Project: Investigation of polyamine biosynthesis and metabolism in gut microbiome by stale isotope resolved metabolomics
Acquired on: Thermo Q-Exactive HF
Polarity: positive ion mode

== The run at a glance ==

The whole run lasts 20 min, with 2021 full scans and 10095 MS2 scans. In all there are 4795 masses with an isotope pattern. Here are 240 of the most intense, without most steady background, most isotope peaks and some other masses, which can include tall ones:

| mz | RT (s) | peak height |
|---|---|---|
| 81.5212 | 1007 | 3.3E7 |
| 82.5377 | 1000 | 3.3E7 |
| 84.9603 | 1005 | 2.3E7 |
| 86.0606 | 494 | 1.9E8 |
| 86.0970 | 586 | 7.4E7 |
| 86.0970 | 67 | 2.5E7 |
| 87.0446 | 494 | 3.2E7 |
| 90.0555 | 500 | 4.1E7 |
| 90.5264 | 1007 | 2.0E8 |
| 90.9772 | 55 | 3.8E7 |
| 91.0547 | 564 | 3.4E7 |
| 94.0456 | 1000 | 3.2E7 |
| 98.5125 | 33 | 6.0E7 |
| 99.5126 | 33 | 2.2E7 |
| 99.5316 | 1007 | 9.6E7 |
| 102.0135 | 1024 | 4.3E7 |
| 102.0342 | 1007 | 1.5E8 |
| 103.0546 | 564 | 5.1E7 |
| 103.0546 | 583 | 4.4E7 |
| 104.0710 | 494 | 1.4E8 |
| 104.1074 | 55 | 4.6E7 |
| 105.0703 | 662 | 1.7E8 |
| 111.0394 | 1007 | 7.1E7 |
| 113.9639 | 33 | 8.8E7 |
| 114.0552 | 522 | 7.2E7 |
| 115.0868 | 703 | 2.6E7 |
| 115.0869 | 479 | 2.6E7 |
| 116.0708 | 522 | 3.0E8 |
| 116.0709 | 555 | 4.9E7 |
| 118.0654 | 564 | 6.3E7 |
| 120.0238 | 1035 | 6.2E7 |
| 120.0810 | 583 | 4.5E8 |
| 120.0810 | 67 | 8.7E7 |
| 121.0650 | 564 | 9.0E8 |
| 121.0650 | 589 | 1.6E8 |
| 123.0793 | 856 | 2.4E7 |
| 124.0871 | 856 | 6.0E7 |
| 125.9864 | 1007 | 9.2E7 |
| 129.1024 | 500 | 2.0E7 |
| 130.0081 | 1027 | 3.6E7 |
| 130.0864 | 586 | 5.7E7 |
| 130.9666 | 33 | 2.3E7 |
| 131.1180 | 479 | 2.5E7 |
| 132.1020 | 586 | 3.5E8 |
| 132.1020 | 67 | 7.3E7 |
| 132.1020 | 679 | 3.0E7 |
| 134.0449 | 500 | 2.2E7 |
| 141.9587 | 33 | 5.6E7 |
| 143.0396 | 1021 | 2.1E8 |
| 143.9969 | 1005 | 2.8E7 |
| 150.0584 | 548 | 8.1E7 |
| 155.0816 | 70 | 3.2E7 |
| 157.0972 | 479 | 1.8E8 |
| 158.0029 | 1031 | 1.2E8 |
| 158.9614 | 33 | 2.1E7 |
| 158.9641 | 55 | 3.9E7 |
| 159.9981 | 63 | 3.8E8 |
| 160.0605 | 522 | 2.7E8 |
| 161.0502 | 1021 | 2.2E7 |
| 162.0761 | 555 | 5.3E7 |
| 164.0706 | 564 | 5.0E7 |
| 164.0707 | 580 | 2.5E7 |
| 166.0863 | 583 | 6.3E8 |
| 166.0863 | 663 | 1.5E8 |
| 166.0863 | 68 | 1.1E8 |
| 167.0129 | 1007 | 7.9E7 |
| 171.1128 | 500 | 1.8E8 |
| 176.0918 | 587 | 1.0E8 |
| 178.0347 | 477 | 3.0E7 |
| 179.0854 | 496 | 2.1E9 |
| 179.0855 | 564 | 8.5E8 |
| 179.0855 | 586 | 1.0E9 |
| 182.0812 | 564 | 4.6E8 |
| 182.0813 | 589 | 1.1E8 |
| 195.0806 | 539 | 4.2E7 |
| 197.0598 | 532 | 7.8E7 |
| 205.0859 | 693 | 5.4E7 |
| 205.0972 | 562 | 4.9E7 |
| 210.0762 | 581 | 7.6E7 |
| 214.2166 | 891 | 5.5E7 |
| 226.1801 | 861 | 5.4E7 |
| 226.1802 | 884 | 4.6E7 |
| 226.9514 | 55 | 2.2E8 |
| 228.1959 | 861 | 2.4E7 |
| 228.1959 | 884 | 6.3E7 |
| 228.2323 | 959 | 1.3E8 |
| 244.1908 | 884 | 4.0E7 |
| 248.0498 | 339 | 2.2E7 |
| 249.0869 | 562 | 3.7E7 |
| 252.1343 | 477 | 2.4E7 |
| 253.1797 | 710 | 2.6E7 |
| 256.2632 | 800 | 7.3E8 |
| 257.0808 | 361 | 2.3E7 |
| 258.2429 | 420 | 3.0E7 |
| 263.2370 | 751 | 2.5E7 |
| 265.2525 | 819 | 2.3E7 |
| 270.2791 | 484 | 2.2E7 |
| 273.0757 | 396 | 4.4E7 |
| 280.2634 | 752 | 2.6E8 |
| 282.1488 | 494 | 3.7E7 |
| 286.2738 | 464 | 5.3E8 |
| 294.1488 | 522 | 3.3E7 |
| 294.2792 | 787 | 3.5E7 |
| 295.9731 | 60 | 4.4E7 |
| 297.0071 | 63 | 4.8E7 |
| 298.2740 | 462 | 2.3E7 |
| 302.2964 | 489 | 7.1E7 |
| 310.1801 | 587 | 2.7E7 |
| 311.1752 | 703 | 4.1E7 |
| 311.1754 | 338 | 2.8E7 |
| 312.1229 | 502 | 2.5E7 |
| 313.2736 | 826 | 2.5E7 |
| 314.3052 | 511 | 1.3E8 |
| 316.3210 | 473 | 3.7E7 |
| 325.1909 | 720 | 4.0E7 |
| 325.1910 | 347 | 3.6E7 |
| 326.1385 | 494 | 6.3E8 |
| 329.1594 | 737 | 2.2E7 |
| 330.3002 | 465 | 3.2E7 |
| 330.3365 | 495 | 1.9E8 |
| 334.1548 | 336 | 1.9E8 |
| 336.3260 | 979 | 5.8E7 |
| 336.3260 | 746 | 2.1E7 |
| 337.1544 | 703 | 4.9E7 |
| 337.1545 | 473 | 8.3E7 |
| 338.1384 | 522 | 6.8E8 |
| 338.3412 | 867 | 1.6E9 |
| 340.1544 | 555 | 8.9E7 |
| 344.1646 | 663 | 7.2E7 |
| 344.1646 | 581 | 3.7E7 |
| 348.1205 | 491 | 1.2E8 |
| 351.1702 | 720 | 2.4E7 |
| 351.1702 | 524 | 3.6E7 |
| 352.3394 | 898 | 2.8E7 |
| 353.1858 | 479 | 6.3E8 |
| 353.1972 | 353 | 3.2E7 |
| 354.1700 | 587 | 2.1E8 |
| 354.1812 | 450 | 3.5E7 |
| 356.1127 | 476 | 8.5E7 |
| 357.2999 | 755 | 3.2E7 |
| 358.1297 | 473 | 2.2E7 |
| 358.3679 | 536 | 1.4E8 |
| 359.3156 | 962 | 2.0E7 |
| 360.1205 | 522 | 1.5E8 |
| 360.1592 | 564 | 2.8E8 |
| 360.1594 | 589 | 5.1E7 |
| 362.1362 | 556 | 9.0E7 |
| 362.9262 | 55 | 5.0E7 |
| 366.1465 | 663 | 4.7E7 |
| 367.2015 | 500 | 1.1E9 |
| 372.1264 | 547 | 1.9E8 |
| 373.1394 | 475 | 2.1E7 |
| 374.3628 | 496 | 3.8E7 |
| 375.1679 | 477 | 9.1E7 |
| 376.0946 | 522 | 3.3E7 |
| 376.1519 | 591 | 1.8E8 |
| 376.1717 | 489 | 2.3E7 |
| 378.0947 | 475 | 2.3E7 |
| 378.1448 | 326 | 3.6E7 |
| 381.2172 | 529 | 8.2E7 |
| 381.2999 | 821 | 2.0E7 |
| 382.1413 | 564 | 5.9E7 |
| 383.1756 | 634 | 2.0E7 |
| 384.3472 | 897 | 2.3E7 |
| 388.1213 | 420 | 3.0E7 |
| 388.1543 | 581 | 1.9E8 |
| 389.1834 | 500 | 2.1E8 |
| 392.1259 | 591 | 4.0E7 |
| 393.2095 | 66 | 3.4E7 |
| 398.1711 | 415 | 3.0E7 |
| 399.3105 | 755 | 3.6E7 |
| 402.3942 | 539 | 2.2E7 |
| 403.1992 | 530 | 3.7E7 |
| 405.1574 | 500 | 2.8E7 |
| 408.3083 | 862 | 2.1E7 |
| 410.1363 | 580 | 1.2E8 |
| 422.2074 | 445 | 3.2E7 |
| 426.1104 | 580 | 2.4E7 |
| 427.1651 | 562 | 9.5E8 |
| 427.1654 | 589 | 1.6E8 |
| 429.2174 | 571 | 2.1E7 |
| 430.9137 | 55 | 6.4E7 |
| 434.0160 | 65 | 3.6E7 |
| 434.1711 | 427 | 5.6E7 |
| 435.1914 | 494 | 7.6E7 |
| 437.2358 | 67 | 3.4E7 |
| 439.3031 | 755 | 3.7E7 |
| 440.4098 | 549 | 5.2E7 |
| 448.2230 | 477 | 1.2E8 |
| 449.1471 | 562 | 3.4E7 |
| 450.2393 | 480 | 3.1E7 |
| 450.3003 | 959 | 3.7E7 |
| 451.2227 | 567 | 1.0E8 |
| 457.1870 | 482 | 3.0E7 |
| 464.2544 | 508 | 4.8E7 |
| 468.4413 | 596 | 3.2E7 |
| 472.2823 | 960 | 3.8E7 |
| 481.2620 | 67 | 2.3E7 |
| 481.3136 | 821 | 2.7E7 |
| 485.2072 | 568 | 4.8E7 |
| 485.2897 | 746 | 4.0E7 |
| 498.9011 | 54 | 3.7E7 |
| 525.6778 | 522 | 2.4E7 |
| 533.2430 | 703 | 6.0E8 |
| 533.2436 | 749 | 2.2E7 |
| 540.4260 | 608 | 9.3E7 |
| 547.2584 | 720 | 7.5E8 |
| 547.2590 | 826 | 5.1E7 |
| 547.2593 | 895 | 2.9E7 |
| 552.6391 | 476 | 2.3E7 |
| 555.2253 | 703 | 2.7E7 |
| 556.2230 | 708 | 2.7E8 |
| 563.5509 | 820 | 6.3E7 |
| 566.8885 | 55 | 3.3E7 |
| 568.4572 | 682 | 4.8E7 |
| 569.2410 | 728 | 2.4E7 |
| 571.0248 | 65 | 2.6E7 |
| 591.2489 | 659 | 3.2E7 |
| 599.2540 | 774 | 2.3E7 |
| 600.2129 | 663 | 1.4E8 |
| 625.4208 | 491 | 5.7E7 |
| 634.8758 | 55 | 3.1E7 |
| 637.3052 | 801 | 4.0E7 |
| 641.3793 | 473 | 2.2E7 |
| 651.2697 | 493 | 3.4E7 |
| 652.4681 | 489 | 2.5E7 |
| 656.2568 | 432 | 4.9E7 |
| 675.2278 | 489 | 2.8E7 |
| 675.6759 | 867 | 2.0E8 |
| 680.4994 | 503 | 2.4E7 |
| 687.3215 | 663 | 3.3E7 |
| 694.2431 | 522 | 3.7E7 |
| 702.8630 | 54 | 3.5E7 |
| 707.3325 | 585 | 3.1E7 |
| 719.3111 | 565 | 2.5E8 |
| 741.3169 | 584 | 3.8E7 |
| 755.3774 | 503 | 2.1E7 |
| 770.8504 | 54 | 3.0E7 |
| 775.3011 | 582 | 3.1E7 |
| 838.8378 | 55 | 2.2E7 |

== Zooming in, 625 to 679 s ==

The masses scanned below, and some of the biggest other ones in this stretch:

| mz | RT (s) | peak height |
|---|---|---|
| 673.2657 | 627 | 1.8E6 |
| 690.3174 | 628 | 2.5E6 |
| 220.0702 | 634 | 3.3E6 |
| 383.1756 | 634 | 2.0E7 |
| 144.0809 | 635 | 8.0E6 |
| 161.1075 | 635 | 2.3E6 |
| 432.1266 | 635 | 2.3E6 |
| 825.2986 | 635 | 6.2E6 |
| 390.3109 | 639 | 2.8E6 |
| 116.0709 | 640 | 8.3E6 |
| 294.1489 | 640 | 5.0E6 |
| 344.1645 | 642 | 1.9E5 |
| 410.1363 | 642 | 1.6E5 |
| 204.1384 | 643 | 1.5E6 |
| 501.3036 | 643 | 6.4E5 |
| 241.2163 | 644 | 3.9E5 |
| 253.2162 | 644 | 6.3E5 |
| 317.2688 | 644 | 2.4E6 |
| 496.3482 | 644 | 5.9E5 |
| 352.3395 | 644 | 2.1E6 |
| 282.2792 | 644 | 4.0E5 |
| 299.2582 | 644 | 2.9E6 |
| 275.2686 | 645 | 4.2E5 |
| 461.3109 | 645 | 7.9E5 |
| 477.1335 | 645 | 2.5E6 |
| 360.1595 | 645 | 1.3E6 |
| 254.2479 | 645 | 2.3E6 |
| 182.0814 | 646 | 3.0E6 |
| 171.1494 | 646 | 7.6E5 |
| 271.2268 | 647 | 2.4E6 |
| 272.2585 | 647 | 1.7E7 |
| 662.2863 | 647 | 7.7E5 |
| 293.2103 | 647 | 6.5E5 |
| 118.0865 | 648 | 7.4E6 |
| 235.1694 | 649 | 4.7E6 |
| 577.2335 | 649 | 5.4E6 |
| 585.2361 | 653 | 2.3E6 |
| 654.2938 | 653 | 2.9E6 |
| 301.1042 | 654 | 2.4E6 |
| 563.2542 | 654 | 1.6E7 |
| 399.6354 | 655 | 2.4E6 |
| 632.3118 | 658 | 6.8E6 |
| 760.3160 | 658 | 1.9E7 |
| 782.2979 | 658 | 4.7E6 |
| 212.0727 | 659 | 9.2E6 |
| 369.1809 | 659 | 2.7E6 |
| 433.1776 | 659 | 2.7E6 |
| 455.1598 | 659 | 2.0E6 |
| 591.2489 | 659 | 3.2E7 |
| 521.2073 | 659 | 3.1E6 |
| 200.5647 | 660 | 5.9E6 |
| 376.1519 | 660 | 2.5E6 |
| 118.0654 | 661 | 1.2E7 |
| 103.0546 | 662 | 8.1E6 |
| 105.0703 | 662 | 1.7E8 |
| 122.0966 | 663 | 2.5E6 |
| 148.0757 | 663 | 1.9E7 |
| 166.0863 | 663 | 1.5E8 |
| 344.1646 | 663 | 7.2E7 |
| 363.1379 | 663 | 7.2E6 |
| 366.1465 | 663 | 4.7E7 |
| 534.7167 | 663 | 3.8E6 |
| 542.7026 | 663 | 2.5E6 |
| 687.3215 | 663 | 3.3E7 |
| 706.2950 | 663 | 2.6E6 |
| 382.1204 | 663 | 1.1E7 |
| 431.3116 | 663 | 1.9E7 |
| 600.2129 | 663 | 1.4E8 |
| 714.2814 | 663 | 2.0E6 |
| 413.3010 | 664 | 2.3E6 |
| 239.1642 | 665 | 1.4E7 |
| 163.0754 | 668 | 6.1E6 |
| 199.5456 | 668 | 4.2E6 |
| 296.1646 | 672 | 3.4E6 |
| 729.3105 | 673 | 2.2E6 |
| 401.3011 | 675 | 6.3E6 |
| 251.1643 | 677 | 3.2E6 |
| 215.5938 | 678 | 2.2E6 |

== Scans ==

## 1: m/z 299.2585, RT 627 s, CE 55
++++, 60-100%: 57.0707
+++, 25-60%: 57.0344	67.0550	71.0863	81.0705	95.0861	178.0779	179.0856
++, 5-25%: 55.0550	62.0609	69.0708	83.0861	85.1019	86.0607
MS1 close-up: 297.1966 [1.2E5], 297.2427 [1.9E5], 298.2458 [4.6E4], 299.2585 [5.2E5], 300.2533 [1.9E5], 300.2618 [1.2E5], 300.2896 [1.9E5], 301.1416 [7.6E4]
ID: Likely the lipid MG 15:0 (C18H36O4, [M+H-H2O]+). Estimated probability 0.77.
Peaks: 55.0550 = C4H7+; 57.0344 = C3H5O+; 57.0707 = C4H9+; 67.0550 = C5H7+; 69.0708 = C5H9+; 71.0863 = C5H11+; 81.0705 = C6H9+; 83.0861 = C6H11+; 85.1019 = C6H13+; 95.0861 = C7H11+

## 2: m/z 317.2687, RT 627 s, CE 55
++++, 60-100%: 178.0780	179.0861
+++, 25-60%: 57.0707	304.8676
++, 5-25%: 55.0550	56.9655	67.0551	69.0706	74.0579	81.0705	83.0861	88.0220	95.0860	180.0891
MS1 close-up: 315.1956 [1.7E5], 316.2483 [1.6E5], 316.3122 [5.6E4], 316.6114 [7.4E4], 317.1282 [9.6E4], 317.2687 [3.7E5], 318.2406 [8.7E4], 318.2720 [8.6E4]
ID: Likely formula C18H36O4 ([M+H]+, ion C18H37O4+). Some main peaks are unassigned, so the spectrum may be mixed.

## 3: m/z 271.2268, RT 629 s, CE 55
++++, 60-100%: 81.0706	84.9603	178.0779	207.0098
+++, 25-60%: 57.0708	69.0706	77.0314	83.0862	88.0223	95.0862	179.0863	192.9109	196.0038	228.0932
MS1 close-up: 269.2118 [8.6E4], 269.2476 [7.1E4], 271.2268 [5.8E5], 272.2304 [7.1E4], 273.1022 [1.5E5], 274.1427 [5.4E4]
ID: Tentative composition C16H31O3+. This spectrum alone may not be enough to confirm it. Some main peaks are unassigned, so the spectrum may be mixed.

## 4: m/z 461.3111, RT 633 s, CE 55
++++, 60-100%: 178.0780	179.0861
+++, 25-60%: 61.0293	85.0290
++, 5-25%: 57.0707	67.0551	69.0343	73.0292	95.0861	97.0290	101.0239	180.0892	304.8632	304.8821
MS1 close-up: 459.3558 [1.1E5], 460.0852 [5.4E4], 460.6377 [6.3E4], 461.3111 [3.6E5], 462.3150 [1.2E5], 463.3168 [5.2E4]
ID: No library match. Formula: undetermined. Small ions: 101.0239 C4H5O3+, 97.0290 C5H5O2+, 95.0861 C7H11+, 85.0290 C4H5O2+, 73.0292 C3H5O2+, 69.0343 C4H5O+.

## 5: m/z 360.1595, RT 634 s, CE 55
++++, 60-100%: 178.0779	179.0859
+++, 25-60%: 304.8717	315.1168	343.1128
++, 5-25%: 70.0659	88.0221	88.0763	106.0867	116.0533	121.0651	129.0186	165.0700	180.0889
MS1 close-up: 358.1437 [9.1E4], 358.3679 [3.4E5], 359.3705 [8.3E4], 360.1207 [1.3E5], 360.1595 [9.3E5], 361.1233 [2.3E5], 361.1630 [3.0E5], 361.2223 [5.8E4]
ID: Tentative composition C23H22NO3+. Estimated probability 0.51.
Peaks: 70.0659 = C4H8N+; 88.0763 = C4H10NO+; 106.0867 = C4H12NO2+; 121.0651 = C8H9O+; 165.0700 = C13H9+; 178.0779 = C14H10+•; 179.0859 = C14H11+

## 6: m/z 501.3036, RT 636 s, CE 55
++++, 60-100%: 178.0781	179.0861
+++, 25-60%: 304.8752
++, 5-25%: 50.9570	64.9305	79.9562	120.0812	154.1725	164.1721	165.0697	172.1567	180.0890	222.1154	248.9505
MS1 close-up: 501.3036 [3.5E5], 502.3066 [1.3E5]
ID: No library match. Formula: undetermined. Small ions: 172.1567 C7H18N5+, 120.0812 C8H10N+.

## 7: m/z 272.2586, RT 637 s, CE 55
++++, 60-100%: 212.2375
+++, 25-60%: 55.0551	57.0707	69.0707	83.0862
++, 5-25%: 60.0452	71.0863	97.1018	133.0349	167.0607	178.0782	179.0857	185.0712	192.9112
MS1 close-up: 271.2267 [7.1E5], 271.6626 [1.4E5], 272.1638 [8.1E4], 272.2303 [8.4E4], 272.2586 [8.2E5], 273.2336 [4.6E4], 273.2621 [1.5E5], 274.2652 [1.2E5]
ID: Likely formula C16H33NO2 ([M+H]+, ion C16H34NO2+). Estimated probability 0.90. Class: Carboxylic acids and derivatives.
Peaks: 55.0551 = C4H7+; 57.0707 = C4H9+; 60.0452 = C2H6NO+; 69.0707 = C5H9+; 71.0863 = C5H11+; 83.0862 = C6H11+; 97.1018 = C7H13+; 212.2375 = C14H30N+

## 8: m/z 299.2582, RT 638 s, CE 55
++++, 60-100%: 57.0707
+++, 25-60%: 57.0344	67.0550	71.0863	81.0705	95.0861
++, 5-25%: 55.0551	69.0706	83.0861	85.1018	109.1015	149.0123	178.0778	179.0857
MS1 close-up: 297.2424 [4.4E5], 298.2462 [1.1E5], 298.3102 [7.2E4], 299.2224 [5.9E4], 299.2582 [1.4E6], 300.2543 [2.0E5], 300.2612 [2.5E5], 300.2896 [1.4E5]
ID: Tentatively the lipid MG 15:0 (C18H36O4, [M+H-H2O]+). Estimated probability 0.50.
Peaks: 55.0551 = C4H7+; 57.0344 = C3H5O+; 57.0707 = C4H9+; 67.0550 = C5H7+; 69.0706 = C5H9+; 71.0863 = C5H11+; 81.0705 = C6H9+; 83.0861 = C6H11+; 85.1018 = C6H13+; 95.0861 = C7H11+; 109.1015 = C8H13+

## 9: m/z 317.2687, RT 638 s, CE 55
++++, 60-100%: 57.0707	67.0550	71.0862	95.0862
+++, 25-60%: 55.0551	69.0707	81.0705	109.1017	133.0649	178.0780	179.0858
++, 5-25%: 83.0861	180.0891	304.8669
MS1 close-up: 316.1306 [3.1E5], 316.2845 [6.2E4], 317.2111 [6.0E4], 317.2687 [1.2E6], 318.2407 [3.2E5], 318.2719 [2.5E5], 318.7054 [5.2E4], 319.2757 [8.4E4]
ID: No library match. Formula: undetermined. Small ions: 109.1017 C8H13+, 95.0862 C7H11+, 83.0861 C6H11+, 81.0705 C6H9+, 71.0862 C5H11+.

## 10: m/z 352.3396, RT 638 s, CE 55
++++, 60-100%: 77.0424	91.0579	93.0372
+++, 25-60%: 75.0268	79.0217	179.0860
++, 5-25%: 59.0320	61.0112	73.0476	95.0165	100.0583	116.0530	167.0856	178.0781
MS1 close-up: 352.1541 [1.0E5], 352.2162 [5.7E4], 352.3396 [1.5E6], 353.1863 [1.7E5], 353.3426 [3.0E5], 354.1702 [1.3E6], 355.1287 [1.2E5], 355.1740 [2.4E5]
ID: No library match. Formula: undetermined.

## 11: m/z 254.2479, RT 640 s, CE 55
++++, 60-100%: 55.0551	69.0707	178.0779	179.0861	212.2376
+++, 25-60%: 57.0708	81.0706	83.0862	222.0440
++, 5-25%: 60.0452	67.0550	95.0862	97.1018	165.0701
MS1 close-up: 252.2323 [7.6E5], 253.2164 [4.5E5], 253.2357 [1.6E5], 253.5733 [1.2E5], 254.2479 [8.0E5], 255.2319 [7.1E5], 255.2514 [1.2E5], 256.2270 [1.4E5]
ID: Likely formula C16H31NO ([M+H]+, ion C16H32NO+). Estimated probability 0.73.
Peaks: 55.0551 = C4H7+; 57.0708 = C4H9+; 60.0452 = C2H6NO+; 67.0550 = C5H7+; 69.0707 = C5H9+; 81.0706 = C6H9+; 83.0862 = C6H11+; 95.0862 = C7H11+; 97.1018 = C7H13+; 212.2376 = C14H30N+

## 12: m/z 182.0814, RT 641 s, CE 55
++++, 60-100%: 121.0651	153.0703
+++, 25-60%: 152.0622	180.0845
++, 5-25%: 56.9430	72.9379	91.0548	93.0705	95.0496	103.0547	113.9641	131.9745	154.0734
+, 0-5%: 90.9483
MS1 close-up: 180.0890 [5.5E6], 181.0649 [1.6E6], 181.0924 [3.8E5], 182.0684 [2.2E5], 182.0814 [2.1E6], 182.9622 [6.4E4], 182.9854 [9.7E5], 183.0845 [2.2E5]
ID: Ion formula C9H12NO3+; adduct and structure open.

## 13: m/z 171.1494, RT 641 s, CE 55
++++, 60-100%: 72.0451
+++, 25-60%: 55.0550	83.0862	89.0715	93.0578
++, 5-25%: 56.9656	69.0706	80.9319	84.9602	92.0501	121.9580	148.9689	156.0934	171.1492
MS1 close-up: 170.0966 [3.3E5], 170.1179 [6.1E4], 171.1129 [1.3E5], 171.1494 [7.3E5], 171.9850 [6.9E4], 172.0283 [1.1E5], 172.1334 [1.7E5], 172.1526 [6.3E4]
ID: Likely formula C9H18N2O ([M+H]+, ion C9H19N2O+). Estimated probability 0.84.
Candidates for C9H18N2O [M+H]+, with the chance of each: 3-Cyclohexyl-1,1-dimethylurea, CN(C)C(=O)NC1CCCCC1: 17%; not listed: 83%
Peaks: 55.0550 = C4H7+; 69.0706 = C5H9+; 72.0451 = C3H6NO+; 83.0862 = C6H11+; 89.0715 = C3H9N2O+; 92.0501 = C6H6N+; 93.0578 = C6H7N+•; 171.1492 = C9H19N2O+ precursor

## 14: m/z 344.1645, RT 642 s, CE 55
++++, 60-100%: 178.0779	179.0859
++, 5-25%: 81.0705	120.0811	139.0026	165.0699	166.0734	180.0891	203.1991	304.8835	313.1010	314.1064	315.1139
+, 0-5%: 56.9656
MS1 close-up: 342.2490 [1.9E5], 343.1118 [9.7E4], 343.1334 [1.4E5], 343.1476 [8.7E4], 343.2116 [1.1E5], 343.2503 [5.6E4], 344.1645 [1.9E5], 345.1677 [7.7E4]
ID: Likely formula C23H21NO2 ([M+H]+, ion C23H22NO2+). Estimated probability 0.84.
Candidates for C23H21NO2 [M+H]+, with the chance of each: 9H-fluoren-9-ylmethyl (2S)-2-amino-3-phenylpropanoate, NC(Cc1ccccc1)C(=O)OCC1c2ccccc2-c2ccccc21: 48%; 2-(9H-fluoren-9-ylmethylamino)-3-phenylpropanoic acid, O=C(O)C(Cc1ccccc1)NCC1c2ccccc2-c2ccccc21: 16%; not listed: 36%
Peaks: 81.0705 = C6H9+; 120.0811 = C8H10N+; 165.0699 = C13H9+; 178.0779 = C14H10+•; 179.0859 = C14H11+

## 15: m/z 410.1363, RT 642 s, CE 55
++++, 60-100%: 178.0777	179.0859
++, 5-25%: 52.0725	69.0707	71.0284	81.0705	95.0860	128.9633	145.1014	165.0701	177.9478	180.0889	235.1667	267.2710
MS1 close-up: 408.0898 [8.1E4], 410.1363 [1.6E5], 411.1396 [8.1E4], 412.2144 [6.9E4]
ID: Likely formula C24H21NO4 ([M+Na]+, ion C24H21NNaO4+). Another ion of the same compound would help confirm this. Estimated probability 0.89.
Peaks: 69.0707 = C5H9+; 81.0705 = C6H9+; 95.0860 = C7H11+; 145.1014 = C11H13+; 165.0701 = C13H9+; 178.0777 = C14H10+•; 179.0859 = C14H11+

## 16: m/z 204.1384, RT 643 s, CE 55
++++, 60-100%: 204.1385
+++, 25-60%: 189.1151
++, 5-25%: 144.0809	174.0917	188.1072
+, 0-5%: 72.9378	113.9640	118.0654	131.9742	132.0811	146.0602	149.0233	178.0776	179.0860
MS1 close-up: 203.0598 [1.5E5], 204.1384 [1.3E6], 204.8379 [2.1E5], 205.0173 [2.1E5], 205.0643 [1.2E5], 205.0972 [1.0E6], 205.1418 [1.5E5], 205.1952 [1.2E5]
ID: Likely formula C13H17NO ([M+H]+, ion C13H18NO+). Estimated probability 0.82.
Peaks: 118.0654 = C8H8N+; 132.0811 = C9H10N+; 144.0809 = C10H10N+; 146.0602 = C9H8NO+; 174.0917 = C11H12NO+; 188.1072 = C12H14NO+; 189.1151 = C12H15NO+•; 204.1385 = C13H18NO+ precursor

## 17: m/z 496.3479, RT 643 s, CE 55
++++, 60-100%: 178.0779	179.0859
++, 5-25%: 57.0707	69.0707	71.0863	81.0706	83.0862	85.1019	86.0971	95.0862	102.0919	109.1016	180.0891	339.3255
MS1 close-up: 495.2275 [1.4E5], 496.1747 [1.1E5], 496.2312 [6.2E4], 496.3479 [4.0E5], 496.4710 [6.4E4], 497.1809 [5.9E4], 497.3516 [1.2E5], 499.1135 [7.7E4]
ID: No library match. Formula: undetermined. Small ions: 109.1016 C8H13+, 102.0919 C5H12NO+, 95.0862 C7H11+, 86.0971 C5H12N+, 85.1019 C6H13+, 83.0862 C6H11+, 81.0706 C6H9+, 71.0863 C5H11+.

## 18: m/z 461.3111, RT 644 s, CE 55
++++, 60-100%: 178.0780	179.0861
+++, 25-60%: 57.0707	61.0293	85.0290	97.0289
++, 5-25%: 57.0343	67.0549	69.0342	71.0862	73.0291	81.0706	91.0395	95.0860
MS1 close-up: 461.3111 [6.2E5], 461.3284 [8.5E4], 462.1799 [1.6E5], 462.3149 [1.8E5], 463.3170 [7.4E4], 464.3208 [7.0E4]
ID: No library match. Formula: undetermined. Small ions: 97.0289 C5H5O2+, 95.0860 C7H11+, 91.0395 C3H7O3+, 85.0290 C4H5O2+, 81.0706 C6H9+, 73.0291 C3H5O2+, 71.0862 C5H11+, 69.0342 C4H5O+, 67.0549 C5H7+.

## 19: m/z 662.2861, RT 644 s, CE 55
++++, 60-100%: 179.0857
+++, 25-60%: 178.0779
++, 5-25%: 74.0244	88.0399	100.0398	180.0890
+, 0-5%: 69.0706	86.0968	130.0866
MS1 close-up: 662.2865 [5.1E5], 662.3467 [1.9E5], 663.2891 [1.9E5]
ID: Formula C29H37F2N9O7 ([M+H]+), rings plus double bonds: 15. No structure assigned.
Peaks: 74.0244 = C2H4NO2+; 88.0399 = C3H6NO2+; 100.0398 = C4H6NO2+; 178.0779 = C9H9FN3+

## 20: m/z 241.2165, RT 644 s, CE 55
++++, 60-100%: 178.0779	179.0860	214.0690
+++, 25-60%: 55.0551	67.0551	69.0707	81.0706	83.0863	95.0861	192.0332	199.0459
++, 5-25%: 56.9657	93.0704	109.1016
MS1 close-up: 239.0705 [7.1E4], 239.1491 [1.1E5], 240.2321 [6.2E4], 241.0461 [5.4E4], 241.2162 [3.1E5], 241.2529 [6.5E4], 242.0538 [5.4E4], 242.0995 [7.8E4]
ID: Likely formula C15H28O2 ([M+H]+, ion C15H29O2+). Some main peaks are unassigned, so the spectrum may be mixed.

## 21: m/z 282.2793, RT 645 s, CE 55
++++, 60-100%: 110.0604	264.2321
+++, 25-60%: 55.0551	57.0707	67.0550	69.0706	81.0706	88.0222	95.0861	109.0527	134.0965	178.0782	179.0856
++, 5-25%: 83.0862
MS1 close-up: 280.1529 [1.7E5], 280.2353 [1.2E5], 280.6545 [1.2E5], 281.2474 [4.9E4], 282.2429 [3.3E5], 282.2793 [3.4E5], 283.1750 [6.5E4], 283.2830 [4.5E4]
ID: Likely formula C18H35NO ([M+H]+, ion C18H36NO+). Estimated probability 0.85.
Peaks: 55.0551 = C4H7+; 57.0707 = C4H9+; 67.0550 = C5H7+; 69.0706 = C5H9+; 81.0706 = C6H9+; 83.0862 = C6H11+; 95.0861 = C7H11+

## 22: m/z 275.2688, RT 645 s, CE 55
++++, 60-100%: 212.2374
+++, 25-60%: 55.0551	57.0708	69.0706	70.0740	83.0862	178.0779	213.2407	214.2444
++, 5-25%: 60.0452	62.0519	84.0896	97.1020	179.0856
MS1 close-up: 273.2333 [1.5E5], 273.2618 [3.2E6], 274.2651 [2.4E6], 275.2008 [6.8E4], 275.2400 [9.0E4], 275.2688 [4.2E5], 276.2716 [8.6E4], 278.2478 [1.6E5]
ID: Tentative composition C15H35N2O2+. Another ion of the same compound would help confirm this. Estimated probability 0.81.
Peaks: 55.0551 = C4H7+; 57.0708 = C4H9+; 60.0452 = C2H6NO+; 69.0706 = C5H9+; 83.0862 = C6H11+; 97.1020 = C7H13+; 212.2374 = C14H30N+

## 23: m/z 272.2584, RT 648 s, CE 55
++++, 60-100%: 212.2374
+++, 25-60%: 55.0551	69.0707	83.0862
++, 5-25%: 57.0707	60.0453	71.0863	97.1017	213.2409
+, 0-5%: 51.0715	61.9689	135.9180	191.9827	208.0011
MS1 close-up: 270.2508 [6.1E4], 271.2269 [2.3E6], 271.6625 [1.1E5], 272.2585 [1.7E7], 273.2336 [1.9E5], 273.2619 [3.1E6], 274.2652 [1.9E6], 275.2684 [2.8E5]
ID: Likely formula C16H33NO2 ([M+H]+, ion C16H34NO2+). Estimated probability 0.94. Class: Carboxylic acids and derivatives.
Peaks: 55.0551 = C4H7+; 57.0707 = C4H9+; 60.0453 = C2H6NO+; 69.0707 = C5H9+; 71.0863 = C5H11+; 83.0862 = C6H11+; 97.1017 = C7H13+; 212.2374 = C14H30N+

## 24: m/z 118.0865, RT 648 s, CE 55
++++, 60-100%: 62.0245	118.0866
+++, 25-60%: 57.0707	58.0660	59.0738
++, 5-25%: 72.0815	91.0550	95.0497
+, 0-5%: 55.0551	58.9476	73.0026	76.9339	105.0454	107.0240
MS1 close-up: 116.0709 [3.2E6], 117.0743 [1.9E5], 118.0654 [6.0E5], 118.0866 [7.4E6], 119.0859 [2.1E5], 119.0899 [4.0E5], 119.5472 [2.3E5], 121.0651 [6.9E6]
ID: Ion formula C5H12NO2+; adduct and structure open. Estimated probability 0.99.
Peaks: 57.0707 = C4H9+; 58.0660 = C3H8N+; 62.0245 = CH4NO2+; 72.0815 = C4H10N+; 118.0866 = C5H12NO2+ precursor

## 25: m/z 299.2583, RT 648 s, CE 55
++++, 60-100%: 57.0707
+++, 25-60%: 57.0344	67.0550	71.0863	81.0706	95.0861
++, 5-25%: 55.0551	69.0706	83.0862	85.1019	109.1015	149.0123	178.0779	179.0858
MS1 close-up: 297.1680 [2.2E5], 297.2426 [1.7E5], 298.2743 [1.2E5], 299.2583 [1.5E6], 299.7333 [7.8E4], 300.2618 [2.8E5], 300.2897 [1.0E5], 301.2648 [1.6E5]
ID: Tentatively the lipid MG 15:0 (C18H36O4, [M+H-H2O]+). Estimated probability 0.50.
Peaks: 55.0551 = C4H7+; 57.0344 = C3H5O+; 57.0707 = C4H9+; 67.0550 = C5H7+; 69.0706 = C5H9+; 71.0863 = C5H11+; 81.0706 = C6H9+; 83.0862 = C6H11+; 85.1019 = C6H13+; 95.0861 = C7H11+; 109.1015 = C8H13+

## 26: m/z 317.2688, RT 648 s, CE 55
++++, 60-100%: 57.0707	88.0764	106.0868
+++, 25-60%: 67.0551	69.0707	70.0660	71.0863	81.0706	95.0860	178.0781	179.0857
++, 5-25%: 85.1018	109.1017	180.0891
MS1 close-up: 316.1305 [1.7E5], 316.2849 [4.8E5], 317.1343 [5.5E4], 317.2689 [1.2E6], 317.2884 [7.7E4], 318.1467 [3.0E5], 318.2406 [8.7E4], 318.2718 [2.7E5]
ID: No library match. Formula: undetermined. Small ions: 109.1017 C8H13+, 106.0868 C4H12NO2+, 95.0860 C7H11+, 88.0764 C4H10NO+, 85.1018 C6H13+, 81.0706 C6H9+, 71.0863 C5H11+.

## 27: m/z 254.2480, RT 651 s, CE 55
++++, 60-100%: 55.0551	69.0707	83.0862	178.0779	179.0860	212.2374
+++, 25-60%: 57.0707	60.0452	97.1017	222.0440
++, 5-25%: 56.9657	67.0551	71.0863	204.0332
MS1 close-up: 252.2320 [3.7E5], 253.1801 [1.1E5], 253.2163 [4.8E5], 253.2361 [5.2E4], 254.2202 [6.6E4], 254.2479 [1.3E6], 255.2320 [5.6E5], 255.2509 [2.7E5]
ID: Likely formula C16H31NO ([M+H]+, ion C16H32NO+). Estimated probability 0.73.
Peaks: 55.0551 = C4H7+; 57.0707 = C4H9+; 60.0452 = C2H6NO+; 67.0551 = C5H7+; 69.0707 = C5H9+; 71.0863 = C5H11+; 83.0862 = C6H11+; 97.1017 = C7H13+; 212.2374 = C14H30N+

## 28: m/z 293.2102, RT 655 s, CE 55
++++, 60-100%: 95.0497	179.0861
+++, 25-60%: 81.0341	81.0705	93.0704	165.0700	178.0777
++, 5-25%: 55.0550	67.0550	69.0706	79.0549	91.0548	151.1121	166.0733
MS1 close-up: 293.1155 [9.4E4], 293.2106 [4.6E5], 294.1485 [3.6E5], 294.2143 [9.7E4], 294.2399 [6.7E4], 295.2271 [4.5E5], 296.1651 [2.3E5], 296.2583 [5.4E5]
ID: Likely formula C18H28O3 ([M+H]+, ion C18H29O3+). Estimated probability 0.76.
Peaks: 55.0550 = C4H7+; 67.0550 = C5H7+; 69.0706 = C5H9+; 79.0549 = C6H7+; 81.0341 = C5H5O+; 81.0705 = C6H9+; 91.0548 = C7H7+; 93.0704 = C7H9+; 95.0497 = C6H7O+; 151.1121 = C10H15O+

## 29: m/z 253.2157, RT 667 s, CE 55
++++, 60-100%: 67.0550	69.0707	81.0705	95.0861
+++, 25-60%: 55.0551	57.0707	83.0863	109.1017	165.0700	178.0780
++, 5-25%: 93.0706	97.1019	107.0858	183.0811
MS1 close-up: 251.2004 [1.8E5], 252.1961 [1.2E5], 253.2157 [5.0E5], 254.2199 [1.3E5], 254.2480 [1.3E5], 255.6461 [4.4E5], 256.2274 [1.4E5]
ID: Ion formula C16H29O2+; adduct and structure open. Estimated probability 1.00.
Peaks: 55.0551 = C4H7+; 57.0707 = C4H9+; 67.0550 = C5H7+; 69.0707 = C5H9+; 81.0705 = C6H9+; 83.0863 = C6H11+; 93.0706 = C7H9+; 95.0861 = C7H11+; 97.1019 = C7H13+; 107.0858 = C8H11+; 109.1017 = C8H13+

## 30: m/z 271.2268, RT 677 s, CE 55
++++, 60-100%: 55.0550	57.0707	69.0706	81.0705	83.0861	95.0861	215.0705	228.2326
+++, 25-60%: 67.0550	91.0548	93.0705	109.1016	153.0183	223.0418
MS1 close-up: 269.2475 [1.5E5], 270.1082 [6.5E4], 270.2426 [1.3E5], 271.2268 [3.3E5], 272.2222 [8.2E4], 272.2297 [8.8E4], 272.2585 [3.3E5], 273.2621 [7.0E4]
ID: Tentative composition C16H31O3+. Estimated probability 0.85.
Candidates for C16H30O3 [M+H]+, with the chance of each: Malyngolide, CCCCCCCCCC1(CO)CCC(C)C(=O)O1: 5%; not listed: 95%
Peaks: 55.0550 = C4H7+; 57.0707 = C4H9+; 67.0550 = C5H7+; 69.0706 = C5H9+; 81.0705 = C6H9+; 83.0861 = C6H11+; 91.0548 = C7H7+; 93.0705 = C7H9+; 95.0861 = C7H11+; 109.1016 = C8H13+

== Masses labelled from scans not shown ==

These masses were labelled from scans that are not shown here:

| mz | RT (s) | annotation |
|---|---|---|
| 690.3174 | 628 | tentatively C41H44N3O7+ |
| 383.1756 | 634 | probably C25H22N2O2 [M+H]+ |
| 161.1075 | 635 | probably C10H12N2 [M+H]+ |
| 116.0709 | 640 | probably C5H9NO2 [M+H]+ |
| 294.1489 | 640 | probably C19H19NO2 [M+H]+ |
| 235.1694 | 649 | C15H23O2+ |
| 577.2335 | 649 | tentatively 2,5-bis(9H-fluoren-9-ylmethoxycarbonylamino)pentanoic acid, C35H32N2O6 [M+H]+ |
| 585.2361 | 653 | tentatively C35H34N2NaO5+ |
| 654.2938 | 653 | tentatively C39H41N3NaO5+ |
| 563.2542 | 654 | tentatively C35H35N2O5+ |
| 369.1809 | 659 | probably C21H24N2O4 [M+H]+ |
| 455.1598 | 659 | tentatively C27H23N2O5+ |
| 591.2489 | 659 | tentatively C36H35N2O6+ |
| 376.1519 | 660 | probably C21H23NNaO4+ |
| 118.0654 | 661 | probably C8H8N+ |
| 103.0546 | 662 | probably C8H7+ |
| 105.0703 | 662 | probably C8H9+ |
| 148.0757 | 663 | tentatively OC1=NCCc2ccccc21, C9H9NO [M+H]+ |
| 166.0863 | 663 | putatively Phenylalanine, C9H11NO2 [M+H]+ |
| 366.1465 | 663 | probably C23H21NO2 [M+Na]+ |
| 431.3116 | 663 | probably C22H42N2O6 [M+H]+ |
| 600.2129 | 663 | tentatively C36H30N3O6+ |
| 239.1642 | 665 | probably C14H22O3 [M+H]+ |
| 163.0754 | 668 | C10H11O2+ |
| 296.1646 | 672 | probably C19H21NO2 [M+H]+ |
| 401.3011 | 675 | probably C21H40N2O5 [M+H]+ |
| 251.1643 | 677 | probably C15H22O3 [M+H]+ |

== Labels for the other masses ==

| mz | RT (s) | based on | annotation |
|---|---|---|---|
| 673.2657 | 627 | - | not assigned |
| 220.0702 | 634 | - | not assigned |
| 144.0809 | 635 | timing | probably [M+H-NH3]+ of the molecule that gives 161.1075 (C10H12N2) |
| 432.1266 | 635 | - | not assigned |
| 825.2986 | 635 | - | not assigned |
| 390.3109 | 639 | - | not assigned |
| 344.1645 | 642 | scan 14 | probably C23H21NO2 [M+H]+ |
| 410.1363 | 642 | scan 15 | probably C24H21NO4 [M+Na]+ |
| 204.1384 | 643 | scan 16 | probably C13H17NO [M+H]+ |
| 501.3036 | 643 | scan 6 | not assigned |
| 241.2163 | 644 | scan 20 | probably C15H28O2 [M+H]+ (the spectrum may be mixed) |
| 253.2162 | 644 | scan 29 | C16H29O2+ |
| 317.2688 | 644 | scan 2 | probably C18H36O4 [M+H]+ (the spectrum may be mixed) |
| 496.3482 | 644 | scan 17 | not assigned |
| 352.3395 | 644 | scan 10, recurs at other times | not assigned (perhaps background, or a peak's tail) |
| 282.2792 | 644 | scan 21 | probably C18H35NO [M+H]+ |
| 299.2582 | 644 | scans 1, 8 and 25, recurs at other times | likely MG 15:0, C18H36O4 [M+H-H2O]+ (perhaps background, or a peak's tail) |
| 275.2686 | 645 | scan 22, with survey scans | probably an isotope peak of 274.2652, and not the ion that its scan alone suggests |
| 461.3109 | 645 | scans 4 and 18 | not assigned |
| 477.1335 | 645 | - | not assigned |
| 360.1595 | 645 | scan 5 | tentatively C23H22NO3+ |
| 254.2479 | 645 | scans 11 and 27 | probably C16H31NO [M+H]+ |
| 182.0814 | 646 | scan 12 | probably C9H12NO3+ |
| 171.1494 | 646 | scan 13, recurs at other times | probably C9H18N2O [M+H]+ (perhaps background, or a peak's tail) |
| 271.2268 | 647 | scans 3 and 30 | tentatively C16H31O3+ (the spectrum may be mixed) |
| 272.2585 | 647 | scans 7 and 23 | probably C16H33NO2 [M+H]+ |
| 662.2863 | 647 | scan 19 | probably C29H37F2N9O7 [M+H]+ |
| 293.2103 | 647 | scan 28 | probably C18H28O3 [M+H]+ |
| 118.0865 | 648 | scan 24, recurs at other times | C5H12NO2+ (perhaps background, or a peak's tail) |
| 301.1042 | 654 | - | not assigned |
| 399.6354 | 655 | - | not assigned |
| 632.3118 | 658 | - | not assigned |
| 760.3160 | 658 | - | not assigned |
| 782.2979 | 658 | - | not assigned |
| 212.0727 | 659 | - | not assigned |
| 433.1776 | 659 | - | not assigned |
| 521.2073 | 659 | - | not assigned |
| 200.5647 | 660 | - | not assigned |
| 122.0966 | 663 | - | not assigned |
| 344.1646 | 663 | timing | probably [M+H]+ of the molecule that gives 366.1465 (C23H21NO2) |
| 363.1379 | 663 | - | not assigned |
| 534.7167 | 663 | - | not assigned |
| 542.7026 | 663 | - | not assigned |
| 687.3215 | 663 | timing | probably [2M+H]+ of the molecule that gives 366.1465 (C23H21NO2) |
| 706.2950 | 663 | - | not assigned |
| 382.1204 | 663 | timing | probably [M+K]+ of the molecule that gives 366.1465 (C23H21NO2) |
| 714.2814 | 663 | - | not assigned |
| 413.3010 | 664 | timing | probably [M+H-H2O]+ of the molecule that gives 431.3116 (C22H42N2O6) |
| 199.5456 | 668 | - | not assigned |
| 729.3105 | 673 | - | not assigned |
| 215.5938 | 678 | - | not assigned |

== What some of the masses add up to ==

- At 635 s, 2 masses probably come from one molecule, C10H12N2: 161.1075 [M+H]+ and 144.0809 [M+H-NH3]+.
- At 663 s, 4 masses probably come from one molecule, C23H21NO2: 366.1465 [M+Na]+, 344.1646 [M+H]+, 382.1204 [M+K]+ and 687.3215 [2M+H]+.
- At 663 s, 2 masses probably come from one molecule, C22H42N2O6: 431.3116 [M+H]+ and 413.3010 [M+H-H2O]+.